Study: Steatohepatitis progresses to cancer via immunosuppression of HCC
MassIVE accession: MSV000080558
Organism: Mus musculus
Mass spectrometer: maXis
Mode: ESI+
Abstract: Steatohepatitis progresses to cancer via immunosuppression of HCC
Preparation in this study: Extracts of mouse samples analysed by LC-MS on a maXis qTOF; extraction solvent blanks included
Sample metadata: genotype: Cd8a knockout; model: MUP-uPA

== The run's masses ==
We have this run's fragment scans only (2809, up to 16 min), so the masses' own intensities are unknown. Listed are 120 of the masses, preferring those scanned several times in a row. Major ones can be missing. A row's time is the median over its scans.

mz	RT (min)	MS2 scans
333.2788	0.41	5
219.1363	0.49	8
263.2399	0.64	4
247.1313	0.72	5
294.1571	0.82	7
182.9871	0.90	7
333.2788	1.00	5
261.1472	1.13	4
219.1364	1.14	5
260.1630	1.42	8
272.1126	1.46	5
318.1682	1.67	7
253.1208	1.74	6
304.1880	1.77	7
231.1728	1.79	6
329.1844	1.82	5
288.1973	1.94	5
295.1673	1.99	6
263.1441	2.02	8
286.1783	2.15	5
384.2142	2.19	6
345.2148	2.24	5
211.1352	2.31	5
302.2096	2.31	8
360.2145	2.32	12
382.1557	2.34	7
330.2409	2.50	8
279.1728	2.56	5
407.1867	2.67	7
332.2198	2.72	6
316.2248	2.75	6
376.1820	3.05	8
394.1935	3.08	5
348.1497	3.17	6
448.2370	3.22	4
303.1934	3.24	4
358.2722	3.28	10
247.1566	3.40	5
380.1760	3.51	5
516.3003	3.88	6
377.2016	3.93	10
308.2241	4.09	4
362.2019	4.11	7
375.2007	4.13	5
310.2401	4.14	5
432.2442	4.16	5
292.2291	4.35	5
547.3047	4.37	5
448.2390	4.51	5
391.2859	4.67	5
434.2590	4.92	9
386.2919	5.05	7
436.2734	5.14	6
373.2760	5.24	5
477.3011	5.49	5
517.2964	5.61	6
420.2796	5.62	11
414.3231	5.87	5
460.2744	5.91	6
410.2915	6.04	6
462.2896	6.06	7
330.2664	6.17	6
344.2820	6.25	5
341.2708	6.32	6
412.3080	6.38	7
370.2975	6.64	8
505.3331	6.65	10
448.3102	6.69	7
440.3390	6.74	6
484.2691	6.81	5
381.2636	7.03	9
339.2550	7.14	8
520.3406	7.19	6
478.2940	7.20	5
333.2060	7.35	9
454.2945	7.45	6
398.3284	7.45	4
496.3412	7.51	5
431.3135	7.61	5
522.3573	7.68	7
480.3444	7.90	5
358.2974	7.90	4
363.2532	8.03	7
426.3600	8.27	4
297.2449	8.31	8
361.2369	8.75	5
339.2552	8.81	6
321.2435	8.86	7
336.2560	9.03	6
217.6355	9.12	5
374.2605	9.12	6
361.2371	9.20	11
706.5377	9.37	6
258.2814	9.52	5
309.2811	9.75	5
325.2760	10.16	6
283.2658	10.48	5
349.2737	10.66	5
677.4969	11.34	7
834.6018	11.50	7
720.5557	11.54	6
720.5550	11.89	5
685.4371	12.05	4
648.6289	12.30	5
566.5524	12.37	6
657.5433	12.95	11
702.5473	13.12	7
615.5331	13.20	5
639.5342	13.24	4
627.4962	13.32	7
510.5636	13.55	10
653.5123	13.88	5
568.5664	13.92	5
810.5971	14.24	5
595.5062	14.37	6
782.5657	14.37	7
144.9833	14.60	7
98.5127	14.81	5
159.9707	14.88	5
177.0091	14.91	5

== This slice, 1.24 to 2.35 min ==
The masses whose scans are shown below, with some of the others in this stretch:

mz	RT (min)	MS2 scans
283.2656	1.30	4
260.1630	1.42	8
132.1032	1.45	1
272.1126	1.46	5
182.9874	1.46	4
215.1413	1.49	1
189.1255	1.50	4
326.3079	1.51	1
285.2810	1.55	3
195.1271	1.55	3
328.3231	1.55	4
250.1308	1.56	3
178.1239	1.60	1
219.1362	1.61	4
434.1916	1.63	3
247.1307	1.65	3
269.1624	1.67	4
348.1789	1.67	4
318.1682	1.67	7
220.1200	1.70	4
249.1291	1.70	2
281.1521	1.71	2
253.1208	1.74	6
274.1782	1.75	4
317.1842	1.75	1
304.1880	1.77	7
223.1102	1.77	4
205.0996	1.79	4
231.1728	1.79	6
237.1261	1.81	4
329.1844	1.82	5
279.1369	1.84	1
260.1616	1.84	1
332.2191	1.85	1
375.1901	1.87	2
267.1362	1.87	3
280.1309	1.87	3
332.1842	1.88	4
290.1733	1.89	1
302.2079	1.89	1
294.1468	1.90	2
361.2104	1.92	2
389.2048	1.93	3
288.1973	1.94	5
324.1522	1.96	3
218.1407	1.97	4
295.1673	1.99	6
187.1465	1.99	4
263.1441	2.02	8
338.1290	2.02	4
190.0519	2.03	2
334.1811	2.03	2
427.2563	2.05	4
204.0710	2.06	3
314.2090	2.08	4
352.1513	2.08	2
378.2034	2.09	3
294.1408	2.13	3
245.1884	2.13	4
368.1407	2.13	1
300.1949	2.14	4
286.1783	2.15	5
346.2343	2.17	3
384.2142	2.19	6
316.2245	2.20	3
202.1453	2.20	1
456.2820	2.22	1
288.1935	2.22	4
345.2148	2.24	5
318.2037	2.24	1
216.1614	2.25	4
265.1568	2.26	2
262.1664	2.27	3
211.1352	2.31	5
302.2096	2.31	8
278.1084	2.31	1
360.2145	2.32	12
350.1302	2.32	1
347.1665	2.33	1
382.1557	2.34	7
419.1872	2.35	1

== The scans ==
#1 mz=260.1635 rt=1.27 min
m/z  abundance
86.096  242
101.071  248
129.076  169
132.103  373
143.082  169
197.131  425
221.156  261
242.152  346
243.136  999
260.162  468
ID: Best ion formula, uncertain: C11H22N3O4+. A better scan would help confirm this. Confidence 0.78.
Fragment ions:
  260.162: C11H22N3O4+ (precursor)
  243.136: C11H19N2O4+ loss of NH3
  242.152: C11H20N3O3+ loss of H2O
  197.131: C10H17N2O2+ loss of CH5NO2
  143.082: C6H11N2O2+
  132.103: C6H14NO2+
  101.071: C4H9N2O+
  86.096: C5H12N+
Candidates, with the chance of each:
  Pyroglutamylleucine, CC(C)CC(NC(=O)C1CCC(=O)N1)C(=O)O as [M+NH4]+ (0.15)
  CC(C)CC(NC(=O)CCC(N)C(N)=O)C(=O)O as [M+H]+ (in silico) (0.03)
  not listed (0.82)

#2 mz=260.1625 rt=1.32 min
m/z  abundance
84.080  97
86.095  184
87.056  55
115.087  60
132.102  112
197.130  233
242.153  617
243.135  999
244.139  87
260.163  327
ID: Best ion formula, uncertain: C11H22N3O4+. A better scan would help confirm this. Confidence 0.52.
Fragment ions:
  260.163: C11H22N3O4+ (precursor)
  243.135: C11H19N2O4+ loss of NH3
  242.153: C11H20N3O3+ loss of H2O
  197.130: C10H17N2O2+ loss of CH5NO2
  132.102: C6H14NO2+
  115.087: C5H11N2O+
  87.056: C3H7N2O+
  84.080: C5H10N+

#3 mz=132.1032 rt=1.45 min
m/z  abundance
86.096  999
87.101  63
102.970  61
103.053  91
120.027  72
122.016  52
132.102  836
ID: Likely formula C6H13NO2 ([M+H]+, ion C6H14NO2+). A better scan would help confirm this. Confidence 0.79.
Fragment ions:
  132.102: C6H14NO2+ (precursor)
  86.096: C5H12N+ loss of CH2O2
Candidates for C6H13NO2 [M+H]+, with the chance of each:
  Leucine, CC(C)CC(N)C(=O)O (0.23)
  not listed (0.77)

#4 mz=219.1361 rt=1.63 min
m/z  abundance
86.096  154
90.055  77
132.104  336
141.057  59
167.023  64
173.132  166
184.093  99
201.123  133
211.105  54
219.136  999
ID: Best ion formula, uncertain: C9H19N2O4+. Confidence 0.54.
Fragment ions:
  219.136: C9H19N2O4+ (precursor)
  201.123: C9H17N2O3+ loss of H2O
  132.104: C6H14NO2+ loss of C3H5NO2
  90.055: C3H8NO2+
  86.096: C5H12N+
Candidates for C9H18N2O4 [M+H]+, with the chance of each:
  Serylleucine, CC(C)CC(NC(=O)C(N)CO)C(=O)O (0.14)
  CC(C)CC(NC(=O)C(O)CN)C(=O)O (0.03)
  not listed (0.83)

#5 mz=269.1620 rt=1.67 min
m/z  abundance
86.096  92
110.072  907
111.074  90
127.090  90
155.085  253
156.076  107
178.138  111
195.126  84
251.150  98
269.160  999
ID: Likely formula C12H20N4O3 ([M+H]+, ion C12H21N4O3+). Confidence 0.81.
Fragment ions:
  269.160: C12H21N4O3+ (precursor)
  251.150: C12H19N4O2+ loss of H2O
  195.126: C9H15N4O+ loss of C3H6O2
  110.072: C5H8N3+
  86.096: C5H12N+

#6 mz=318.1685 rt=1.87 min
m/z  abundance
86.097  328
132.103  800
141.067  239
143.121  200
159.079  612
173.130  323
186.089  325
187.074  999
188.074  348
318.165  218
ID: Likely formula C13H23N3O6 ([M+H]+, ion C13H24N3O6+). A better scan would help confirm this. Confidence 0.79.
Fragment ions:
  318.165: C13H24N3O6+ (precursor)
  188.074: C11H10NO2+
  187.074: C7H11N2O4+
  186.089: C7H12N3O3+
  173.130: C8H17N2O2+
  159.079: C6H11N2O3+
  141.067: C6H9N2O2+
  132.103: C6H14NO2+
  86.097: C5H12N+

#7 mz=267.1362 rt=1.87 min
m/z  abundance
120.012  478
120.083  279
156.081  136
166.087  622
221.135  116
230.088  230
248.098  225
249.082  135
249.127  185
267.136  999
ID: [M+H]+ of C13H18N2O4; a weak lead is H-Thr-Phe-OH, CC(O)C(N)C(=O)NC(Cc1ccccc1)C(=O)O or something close to it. A better scan would help confirm this. Confidence 0.51.
Fragment ions:
  267.136: C13H19N2O4+ (precursor)
  249.127: C13H17N2O3+ loss of H2O
  166.087: C9H12NO2+
  156.081: C11H10N+
  120.083: C8H10N+
Candidates for C13H18N2O4 [M+H]+, with the chance of each:
  H-Thr-Phe-OH, CC(O)C(N)C(=O)NC(Cc1ccccc1)C(=O)O (0.23)
  not listed (0.77)

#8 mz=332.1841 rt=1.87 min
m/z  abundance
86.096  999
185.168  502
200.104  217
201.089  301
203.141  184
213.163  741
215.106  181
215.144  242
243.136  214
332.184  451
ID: Likely formula C14H25N3O6 ([M+H]+, ion C14H26N3O6+). A better scan would help confirm this. Confidence 0.85.
Fragment ions:
  332.184: C14H26N3O6+ (precursor)
  243.136: C11H19N2O4+ loss of C3H7NO2
  215.106: C9H15N2O4+
  213.163: C11H21N2O2+
  203.141: C9H19N2O3+
  201.089: C8H13N2O4+
  200.104: C8H14N3O3+
  185.168: C10H21N2O+
  86.096: C5H12N+

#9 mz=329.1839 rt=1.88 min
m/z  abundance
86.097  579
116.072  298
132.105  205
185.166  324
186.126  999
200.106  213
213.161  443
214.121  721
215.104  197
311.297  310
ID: Best ion formula, uncertain: C14H25N4O5+. A better scan would help confirm this. Confidence 0.66.
Fragment ions:
  215.104: C9H15N2O4+
  214.121: C9H16N3O3+
  213.161: C11H21N2O2+
  186.126: C8H16N3O2+
  185.166: C10H21N2O+
  116.072: C5H10NO2+
  86.097: C5H12N+
Candidates for C14H24N4O5 [M+H]+, with the chance of each:
  Asn-Val-Pro, CC(C)C(NC(=O)C(N)CC(N)=O)C(=O)N1CCCC1C(=O)O (0.12)
  not listed (0.88)

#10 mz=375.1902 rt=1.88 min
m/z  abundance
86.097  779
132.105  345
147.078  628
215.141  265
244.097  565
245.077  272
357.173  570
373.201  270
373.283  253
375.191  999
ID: Likely formula C15H26N4O7 ([M+H]+, ion C15H27N4O7+). A better scan would help confirm this. Confidence 0.84.
Fragment ions:
  375.191: C15H27N4O7+ (precursor)
  245.077: C9H13N2O6+
  215.141: C10H19N2O3+
  147.078: C5H11N2O3+
  86.097: C5H12N+

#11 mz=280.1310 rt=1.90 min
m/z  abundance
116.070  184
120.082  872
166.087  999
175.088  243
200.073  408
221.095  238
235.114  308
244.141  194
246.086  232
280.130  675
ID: [M+H]+ of C13H17N3O4; a weak lead is asparaginyl-phenylalanine, NC(=O)CC(N)C(=O)NC(Cc1ccccc1)C(=O)O or something close to it. Confidence 0.58.
Fragment ions:
  280.130: C13H18N3O4+ (precursor)
  221.095: C11H13N2O3+ loss of C2H5NO
  200.073: C12H10NO2+
  175.088: C10H11N2O+
  166.087: C9H12NO2+
  120.082: C8H10N+
  116.070: C5H10NO2+
Candidates for C13H17N3O4 [M+H]+, with the chance of each:
  asparaginyl-phenylalanine, NC(=O)CC(N)C(=O)NC(Cc1ccccc1)C(=O)O (0.22)
  not listed (0.78)

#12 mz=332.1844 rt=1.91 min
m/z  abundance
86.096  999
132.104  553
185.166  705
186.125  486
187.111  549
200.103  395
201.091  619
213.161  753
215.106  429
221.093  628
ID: Likely formula C14H25N3O6 ([M+H]+, ion C14H26N3O6+). A better scan would help confirm this. Confidence 0.83.
Fragment ions:
  221.093: C11H13N2O3+
  213.161: C11H21N2O2+
  201.091: C13H13O2+
  200.103: C8H14N3O3+
  186.125: C8H16N3O2+
  185.166: C10H21N2O+
  132.104: C6H14NO2+
  86.096: C5H12N+

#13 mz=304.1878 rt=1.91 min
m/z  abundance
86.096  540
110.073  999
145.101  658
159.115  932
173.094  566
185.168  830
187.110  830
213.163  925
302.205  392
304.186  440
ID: Likely formula C13H25N3O5 ([M+H]+, ion C13H26N3O5+). Confidence 0.77.
Fragment ions:
  304.186: C13H26N3O5+ (precursor)
  213.163: C11H21N2O2+ loss of C2H5NO3
  187.110: C8H15N2O3+
  173.094: C7H13N2O3+
  159.115: C7H15N2O2+
  145.101: C11H13+
  86.096: C5H12N+

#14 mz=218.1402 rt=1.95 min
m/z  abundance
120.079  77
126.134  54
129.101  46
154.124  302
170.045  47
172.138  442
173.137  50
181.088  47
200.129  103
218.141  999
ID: Best ion formula, uncertain: C10H20NO4+.

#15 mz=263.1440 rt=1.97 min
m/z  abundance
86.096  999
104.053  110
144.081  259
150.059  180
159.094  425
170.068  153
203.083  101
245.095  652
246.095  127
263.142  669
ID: Best ion formula, uncertain: C11H23N2O3S+. A better scan would help confirm this. Confidence 0.72.
Fragment ions:
  263.142: C11H23N2O3S+ (precursor)
  159.094: C10H11N2+
  150.059: C5H12NO2S+
  144.081: C10H10N+
  104.053: C4H10NS+
  86.096: C5H12N+

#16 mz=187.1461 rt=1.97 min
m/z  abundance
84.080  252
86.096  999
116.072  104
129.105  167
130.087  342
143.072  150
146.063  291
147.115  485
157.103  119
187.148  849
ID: Likely formula C9H18N2O2 ([M+H]+, ion C9H19N2O2+). Confidence 0.82.
Fragment ions:
  147.115: C6H15N2O2+ loss of C3H4
  130.087: C6H12NO2+ loss of C3H7N
  116.072: C5H10NO2+ loss of C4H9N
  86.096: C5H12N+
  84.080: C5H10N+

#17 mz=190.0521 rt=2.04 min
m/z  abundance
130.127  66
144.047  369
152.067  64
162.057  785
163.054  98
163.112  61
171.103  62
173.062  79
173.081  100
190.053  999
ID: Likely formula C10H7NO3 ([M+H]+, ion C10H8NO3+). A better scan would help confirm this. Confidence 0.79.
Fragment ions:
  162.057: C9H8NO2+ loss of CO
Candidates for C10H7NO3 [M+H]+, with the chance of each:
  Kynurenic acid, O=C(O)c1cc(=O)c2ccccc2[nH]1 (0.12)
  not listed (0.88)

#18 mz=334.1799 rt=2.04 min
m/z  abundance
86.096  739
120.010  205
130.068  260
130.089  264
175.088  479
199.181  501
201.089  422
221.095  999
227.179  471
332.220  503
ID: Best ion formula, uncertain: C17H24N3O4+. A better scan would help confirm this. Confidence 0.75.
Fragment ions:
  221.095: C11H13N2O3+
  201.089: C8H13N2O4+
  175.088: C10H11N2O+
  130.089: C6H12NO2+
  86.096: C5H12N+

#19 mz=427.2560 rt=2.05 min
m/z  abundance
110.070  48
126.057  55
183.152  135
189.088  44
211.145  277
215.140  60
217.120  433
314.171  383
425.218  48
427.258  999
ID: Likely formula C20H34N4O6 ([M+H]+, ion C20H35N4O6+). Confidence 0.92.
Fragment ions:
  427.258: C20H35N4O6+ (precursor)
  314.171: C14H24N3O5+
  217.120: C9H17N2O4+
  215.140: C10H19N2O3+
  211.145: C11H19N2O2+
  189.088: C7H13N2O4+
  183.152: C10H19N2O+
  126.057: C6H8NO2+
  110.070: C5H8N3+
Candidates for C20H34N4O6 [M+H]+, with the chance of each:
  CCC(C)C(N)C(=O)N1CCCC1C(=O)N1CCCC1C(=O)NC(C(=O)O)C(C)O (in silico) (0.08)
  CC(C)CC(N)C(=O)N1CCCC1C(=O)N1CCCC1C(=O)NC(C(=O)O)C(C)O (in silico) (0.06)
  not listed (0.86)

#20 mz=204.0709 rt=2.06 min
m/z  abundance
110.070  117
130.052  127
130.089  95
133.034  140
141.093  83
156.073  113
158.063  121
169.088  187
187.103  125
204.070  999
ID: Best ion formula, uncertain: C8H14NO3S+. A better scan would help confirm this.

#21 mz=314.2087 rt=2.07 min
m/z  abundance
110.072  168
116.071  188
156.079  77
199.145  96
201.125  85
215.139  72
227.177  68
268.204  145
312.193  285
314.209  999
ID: Best ion formula, uncertain: C15H28N3O4+. A better scan would help confirm this. Confidence 0.57.
Fragment ions:
  314.209: C15H28N3O4+ (precursor)
  268.204: C14H26N3O2+ loss of CH2O2
  227.177: C12H23N2O2+ loss of C3H5NO2
  215.139: C10H19N2O3+ loss of C5H9NO
  201.125: C9H17N2O3+
  199.145: C10H19N2O2+
  156.079: C6H10N3O2+
  116.071: C5H10NO2+
  110.072: C5H8N3+

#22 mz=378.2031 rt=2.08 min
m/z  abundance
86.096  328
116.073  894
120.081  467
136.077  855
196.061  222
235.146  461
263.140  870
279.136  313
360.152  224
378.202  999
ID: Best ion formula, uncertain: C19H28N3O5+. Confidence 0.58.
Fragment ions:
  378.202: C19H28N3O5+ (precursor)
  279.136: C14H19N2O4+ loss of C5H9NO
  263.140: C14H19N2O3+
  235.146: C13H19N2O2+
  196.061: C9H10NO4+
  136.077: C8H10NO+
  120.081: C8H10N+
  116.073: C5H10NO2+
  86.096: C5H12N+
Candidates for C19H27N3O5 [M+H]+, with the chance of each:
  Val-Tyr-Pro, CC(C)C(N)C(=O)NC(Cc1ccc(O)cc1)C(=O)N1CCCC1C(=O)O (0.31)
  Tyr-Val-Pro, CC(C)C(NC(=O)C(N)Cc1ccc(O)cc1)C(=O)N1CCCC1C(=O)O (0.08)
  not listed (0.61)

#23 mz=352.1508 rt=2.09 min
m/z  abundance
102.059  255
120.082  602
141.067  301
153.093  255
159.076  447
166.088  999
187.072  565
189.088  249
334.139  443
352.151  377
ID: Best ion formula, uncertain: C16H22N3O6+. Confidence 0.56.
Fragment ions:
  352.151: C16H22N3O6+ (precursor)
  334.139: C16H20N3O5+ loss of H2O
  189.088: C7H13N2O4+
  187.072: C7H11N2O4+
  166.088: C9H12NO2+
  159.076: C6H11N2O3+
  153.093: C9H13O2+
  141.067: C6H9N2O2+
  120.082: C8H10N+
Candidates for C16H21N3O6 [M+H]+, with the chance of each:
  Glu-Gly-Phe, NC(CCC(=O)O)C(=O)NCC(=O)NC(Cc1ccccc1)C(=O)O (0.18)
  Ala-Asp-Phe, CC(N)C(=O)NC(CC(=O)O)C(=O)NC(Cc1ccccc1)C(=O)O (0.12)
  Gly-Glu-Phe, NCC(=O)NC(CCC(=O)O)C(=O)NC(Cc1ccccc1)C(=O)O (0.06)
  Asp-Ala-Phe, CC(NC(=O)C(N)CC(=O)O)C(=O)NC(Cc1ccccc1)C(=O)O (0.05)
  not listed (0.59)

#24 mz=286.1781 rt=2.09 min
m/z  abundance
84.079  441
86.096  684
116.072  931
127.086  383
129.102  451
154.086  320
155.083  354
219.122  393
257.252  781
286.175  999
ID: Likely formula C13H23N3O4 ([M+H]+, ion C13H24N3O4+). A better scan would help confirm this. Confidence 0.74.
Fragment ions:
  286.175: C13H24N3O4+ (precursor)
  155.083: C7H11N2O2+
  154.086: C8H12NO2+
  129.102: C6H13N2O+
  127.086: C6H11N2O+
  116.072: C5H10NO2+
  86.096: C5H12N+

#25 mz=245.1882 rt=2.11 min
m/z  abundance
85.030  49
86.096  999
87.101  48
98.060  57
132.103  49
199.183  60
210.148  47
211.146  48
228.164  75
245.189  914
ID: Likely formula C12H24N2O3 ([M+H]+, ion C12H25N2O3+). Confidence 0.82. Class: Carboxylic acids and derivatives.
Fragment ions:
  245.189: C12H25N2O3+ (precursor)
  211.146: C11H19N2O2+
  210.148: C12H20NO2+ loss of H2O + NH3
  199.183: C11H23N2O+ loss of CH2O2
  132.103: C6H14NO2+
  98.060: C5H8NO+
  86.096: C5H12N+
  85.030: C4H5O2+
Candidates for C12H24N2O3 [M+H]+, with the chance of each:
  Leucylleucine, CC(C)CC(N)C(=O)NC(CC(C)C)C(=O)O (0.10)
  H-Leu-Ile-OH, CCC(C)C(NC(=O)C(N)CC(C)C)C(=O)O (0.08)
  H-Ile-Leu-OH, CCC(C)C(N)C(=O)NC(CC(C)C)C(=O)O (0.04)
  not listed (0.78)

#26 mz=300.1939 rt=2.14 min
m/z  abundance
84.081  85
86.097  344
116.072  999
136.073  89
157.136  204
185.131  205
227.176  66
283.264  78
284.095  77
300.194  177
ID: Best ion formula, uncertain: C14H26N3O4+. A better scan would help confirm this. Confidence 0.71.
Fragment ions:
  300.194: C14H26N3O4+ (precursor)
  227.176: C12H23N2O2+ loss of C2H3NO2
  185.131: C9H17N2O2+
  157.136: C8H17N2O+
  136.073: C3H10N3O3+
  116.072: C5H10NO2+
  86.097: C5H12N+
  84.081: C5H10N+
Candidates for C14H25N3O4 [M+H]+, with the chance of each:
  Leu-Ala-Pro, CC(C)CC(N)C(=O)NC(C)C(=O)N1CCCC1C(=O)O (0.12)
  Ala-Leu-Pro, CC(C)CC(NC(=O)C(C)N)C(=O)N1CCCC1C(=O)O (0.09)
  Ile-Ala-Pro, CCC(C)C(N)C(=O)NC(C)C(=O)N1CCCC1C(=O)O (0.08)
  Ala-Ile-Pro, CCC(C)C(NC(=O)C(C)N)C(=O)N1CCCC1C(=O)O (0.06)
  not listed (0.65)

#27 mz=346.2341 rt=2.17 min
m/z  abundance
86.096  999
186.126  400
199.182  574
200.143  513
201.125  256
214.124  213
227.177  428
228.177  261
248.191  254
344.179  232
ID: Likely formula C16H31N3O5 ([M+H]+, ion C16H32N3O5+). A better scan would help confirm this. Confidence 0.85.
Fragment ions:
  227.177: C12H23N2O2+
  214.124: C14H16NO+
  201.125: C9H17N2O3+
  199.182: C11H23N2O+
  186.126: C8H16N3O2+
  86.096: C5H12N+

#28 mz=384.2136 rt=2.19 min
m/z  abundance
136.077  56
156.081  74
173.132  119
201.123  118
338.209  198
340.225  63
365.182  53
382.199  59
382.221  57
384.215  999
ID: Best ion formula, uncertain: C18H30N3O6+. Another ion of the same compound would help confirm this. Confidence 0.63.
Fragment ions:
  384.215: C18H30N3O6+ (precursor)
  340.225: C17H30N3O4+ loss of CO2
  338.209: C17H28N3O4+ loss of CH2O2
  201.123: C9H17N2O3+
  156.081: C11H10N+
  136.077: C8H10NO+

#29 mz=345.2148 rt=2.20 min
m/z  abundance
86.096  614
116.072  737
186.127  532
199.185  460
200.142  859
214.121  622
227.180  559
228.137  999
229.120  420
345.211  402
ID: Best ion formula, uncertain: C15H29N4O5+. A better scan would help confirm this. Confidence 0.81.
Fragment ions:
  229.120: C10H17N2O4+
  228.137: C10H18N3O3+
  214.121: C9H16N3O3+
  116.072: C5H10NO2+
  86.096: C5H12N+

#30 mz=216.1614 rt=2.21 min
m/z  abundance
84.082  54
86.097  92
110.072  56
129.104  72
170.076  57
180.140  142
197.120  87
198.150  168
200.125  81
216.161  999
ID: Best ion formula, uncertain: C11H22NO3+.

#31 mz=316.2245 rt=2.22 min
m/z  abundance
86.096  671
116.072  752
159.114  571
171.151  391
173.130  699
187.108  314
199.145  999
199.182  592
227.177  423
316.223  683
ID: Best ion formula, uncertain: C15H30N3O4+. A better scan would help confirm this. Confidence 0.55.
Fragment ions:
  316.223: C15H30N3O4+ (precursor)
  227.177: C12H23N2O2+ loss of C3H7NO2
  199.182: C11H23N2O+
  199.145: C10H19N2O2+
  187.108: C8H15N2O3+
  173.130: C8H17N2O2+
  171.151: C9H19N2O+
  159.114: C7H15N2O2+
  116.072: C5H10NO2+
  86.096: C5H12N+

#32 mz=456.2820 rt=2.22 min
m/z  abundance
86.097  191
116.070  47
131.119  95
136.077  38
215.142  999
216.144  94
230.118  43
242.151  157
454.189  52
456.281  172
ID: Likely formula C21H37N5O6 ([M+H]+, ion C21H38N5O6+). A better scan would help confirm this. Confidence 0.82.
Fragment ions:
  456.281: C21H38N5O6+ (precursor)
  242.151: C11H20N3O3+
  131.119: C6H15N2O+
  86.097: C5H12N+

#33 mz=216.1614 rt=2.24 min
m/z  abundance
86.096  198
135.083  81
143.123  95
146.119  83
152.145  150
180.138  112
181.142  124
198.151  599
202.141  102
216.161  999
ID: Best ion formula, uncertain: C11H22NO3+. Confidence 0.83.
Fragment ions:
  216.161: C11H22NO3+ (precursor)
  198.151: C11H20NO2+ loss of H2O
  180.138: C11H18NO+ loss of 2 H2O
  152.145: C10H18N+ loss of CH2O2 + H2O
  146.119: C7H16NO2+ loss of C4H6O
  135.083: C9H11O+
  86.096: C5H12N+

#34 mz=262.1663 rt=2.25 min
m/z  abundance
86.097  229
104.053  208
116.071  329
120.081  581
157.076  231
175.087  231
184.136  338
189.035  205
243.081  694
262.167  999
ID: Likely formula C12H23NO5 ([M+H]+, ion C12H24NO5+). A better scan would help confirm this. Confidence 0.87.
Fragment ions:
  262.167: C12H24NO5+ (precursor)
  184.136: C10H18NO2+ loss of C2H6O3
  120.081: C8H10N+
  116.071: C5H10NO2+
  86.097: C5H12N+

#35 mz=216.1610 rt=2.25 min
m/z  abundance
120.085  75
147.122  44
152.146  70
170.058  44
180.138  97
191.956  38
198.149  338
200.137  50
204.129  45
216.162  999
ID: Best ion formula, uncertain: C11H22NO3+. Confidence 0.79.
Fragment ions:
  216.162: C11H22NO3+ (precursor)
  198.149: C11H20NO2+ loss of H2O
  180.138: C11H18NO+ loss of 2 H2O
  152.146: C10H18N+ loss of CH2O2 + H2O

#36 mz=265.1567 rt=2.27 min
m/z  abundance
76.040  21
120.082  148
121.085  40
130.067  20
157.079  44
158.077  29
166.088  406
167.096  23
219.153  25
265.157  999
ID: Best ion formula, uncertain: C14H21N2O3+. Confidence 0.58.
Fragment ions:
  265.157: C14H21N2O3+ (precursor)
  219.153: C13H19N2O+ loss of CH2O2
  166.088: C9H12NO2+ loss of C5H9NO
  130.067: C9H8N+
  120.082: C8H10N+
  76.040: C2H6NO2+
Candidates for C14H20N2O3 [M+H]+, with the chance of each:
  2-(5-aminopentanoylamino)-3-phenylpropanoic acid, NCCCCC(=O)NC(Cc1ccccc1)C(=O)O (0.38)
  not listed (0.62)

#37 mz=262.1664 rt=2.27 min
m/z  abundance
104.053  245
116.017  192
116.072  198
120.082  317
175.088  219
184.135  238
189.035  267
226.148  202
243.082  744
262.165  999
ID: The ion is C12H24NO5+. A better scan would help confirm this.

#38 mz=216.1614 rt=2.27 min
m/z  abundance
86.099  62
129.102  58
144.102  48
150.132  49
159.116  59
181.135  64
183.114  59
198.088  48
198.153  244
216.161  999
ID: Best ion formula, uncertain: C11H22NO3+. A better scan would help confirm this.

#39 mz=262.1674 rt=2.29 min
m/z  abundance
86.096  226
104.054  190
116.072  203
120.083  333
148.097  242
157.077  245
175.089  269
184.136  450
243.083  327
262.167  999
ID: Likely formula C12H23NO5 ([M+H]+, ion C12H24NO5+). A better scan would help confirm this. Confidence 0.82.
Fragment ions:
  262.167: C12H24NO5+ (precursor)
  184.136: C10H18NO2+ loss of C2H6O3
  148.097: C6H14NO3+
  120.083: C8H10N+
  116.072: C5H10NO2+
  86.096: C5H12N+

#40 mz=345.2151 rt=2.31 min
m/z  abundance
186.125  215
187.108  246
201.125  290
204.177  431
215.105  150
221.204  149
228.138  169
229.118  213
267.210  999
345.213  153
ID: Best ion formula, uncertain: C15H29N4O5+. A better scan would help confirm this. Confidence 0.81.
Fragment ions:
  345.213: C15H29N4O5+ (precursor)
  229.118: C10H17N2O4+
  221.204: C14H25N2+
  215.105: C9H15N2O4+
  204.177: C14H22N+
  201.125: C9H17N2O3+
  187.108: C8H15N2O3+
  186.125: C8H16N3O2+

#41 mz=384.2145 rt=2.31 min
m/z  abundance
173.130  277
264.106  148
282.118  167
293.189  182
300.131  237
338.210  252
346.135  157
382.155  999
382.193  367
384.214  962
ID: Best ion formula, uncertain: C18H30N3O6+. Another ion of the same compound would help confirm this.

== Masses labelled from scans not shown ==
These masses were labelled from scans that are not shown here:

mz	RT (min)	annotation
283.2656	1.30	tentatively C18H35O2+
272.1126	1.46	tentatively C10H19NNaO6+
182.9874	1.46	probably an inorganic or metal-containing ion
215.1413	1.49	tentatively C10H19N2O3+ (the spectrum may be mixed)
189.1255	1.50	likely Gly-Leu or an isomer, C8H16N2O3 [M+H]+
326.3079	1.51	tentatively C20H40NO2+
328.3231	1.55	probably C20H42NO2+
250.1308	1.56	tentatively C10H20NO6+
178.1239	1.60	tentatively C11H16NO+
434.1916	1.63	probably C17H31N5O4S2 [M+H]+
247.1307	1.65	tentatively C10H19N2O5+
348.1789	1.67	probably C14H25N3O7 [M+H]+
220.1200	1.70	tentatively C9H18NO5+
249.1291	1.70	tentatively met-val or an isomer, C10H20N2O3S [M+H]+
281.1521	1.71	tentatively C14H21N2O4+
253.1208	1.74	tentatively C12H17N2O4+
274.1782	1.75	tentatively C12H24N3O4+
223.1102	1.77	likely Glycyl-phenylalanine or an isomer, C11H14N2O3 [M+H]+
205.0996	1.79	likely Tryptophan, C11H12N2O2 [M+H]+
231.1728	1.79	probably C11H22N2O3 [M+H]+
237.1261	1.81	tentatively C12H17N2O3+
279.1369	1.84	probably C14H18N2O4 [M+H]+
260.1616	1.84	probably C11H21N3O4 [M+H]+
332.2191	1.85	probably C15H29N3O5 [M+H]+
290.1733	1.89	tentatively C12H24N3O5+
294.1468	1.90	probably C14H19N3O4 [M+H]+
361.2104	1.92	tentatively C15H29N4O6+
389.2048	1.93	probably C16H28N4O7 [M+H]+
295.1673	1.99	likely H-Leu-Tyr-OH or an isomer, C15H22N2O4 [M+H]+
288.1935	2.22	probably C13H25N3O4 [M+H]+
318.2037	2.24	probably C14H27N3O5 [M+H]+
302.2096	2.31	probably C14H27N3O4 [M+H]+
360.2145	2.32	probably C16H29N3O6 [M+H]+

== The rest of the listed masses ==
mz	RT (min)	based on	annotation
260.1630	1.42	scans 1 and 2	tentatively C11H22N3O4+
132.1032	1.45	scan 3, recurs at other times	probably C6H13NO2 [M+H]+ (perhaps background, or a peak's tail)
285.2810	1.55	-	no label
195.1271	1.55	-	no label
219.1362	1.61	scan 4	tentatively C9H19N2O4+
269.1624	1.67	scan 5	probably C12H20N4O3 [M+H]+
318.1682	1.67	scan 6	probably C13H23N3O6 [M+H]+
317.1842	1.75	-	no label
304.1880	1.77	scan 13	probably C13H25N3O5 [M+H]+
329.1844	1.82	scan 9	tentatively C14H25N4O5+
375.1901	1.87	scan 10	probably C15H26N4O7 [M+H]+
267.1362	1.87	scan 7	tentatively H-Thr-Phe-OH or an isomer, C13H18N2O4 [M+H]+
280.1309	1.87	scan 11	tentatively asparaginyl-phenylalanine or an isomer, C13H17N3O4 [M+H]+
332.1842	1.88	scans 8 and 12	probably C14H25N3O6 [M+H]+
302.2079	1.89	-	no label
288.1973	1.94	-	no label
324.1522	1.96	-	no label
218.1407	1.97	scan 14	tentatively C10H20NO4+
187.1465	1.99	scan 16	probably C9H18N2O2 [M+H]+
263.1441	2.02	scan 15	tentatively C11H23N2O3S+
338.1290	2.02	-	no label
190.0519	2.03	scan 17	probably C10H7NO3 [M+H]+
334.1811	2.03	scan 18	tentatively C17H24N3O4+
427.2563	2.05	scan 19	probably C20H34N4O6 [M+H]+
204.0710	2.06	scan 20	tentatively C8H14NO3S+
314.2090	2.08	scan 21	tentatively C15H28N3O4+
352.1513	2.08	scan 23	tentatively C16H22N3O6+
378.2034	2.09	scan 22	tentatively C19H28N3O5+
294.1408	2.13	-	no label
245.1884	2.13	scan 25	probably C12H24N2O3 [M+H]+
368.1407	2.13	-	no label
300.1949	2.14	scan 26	tentatively C14H26N3O4+
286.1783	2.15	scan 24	probably C13H23N3O4 [M+H]+
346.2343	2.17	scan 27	probably C16H31N3O5 [M+H]+
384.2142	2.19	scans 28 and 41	tentatively C18H30N3O6+
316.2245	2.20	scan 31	tentatively C15H30N3O4+
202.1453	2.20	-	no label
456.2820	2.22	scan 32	probably C21H37N5O6 [M+H]+
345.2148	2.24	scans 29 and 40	tentatively C15H29N4O5+
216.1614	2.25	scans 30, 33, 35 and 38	tentatively C11H22NO3+
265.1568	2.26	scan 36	tentatively C14H21N2O3+
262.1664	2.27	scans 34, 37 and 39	probably C12H23NO5 [M+H]+
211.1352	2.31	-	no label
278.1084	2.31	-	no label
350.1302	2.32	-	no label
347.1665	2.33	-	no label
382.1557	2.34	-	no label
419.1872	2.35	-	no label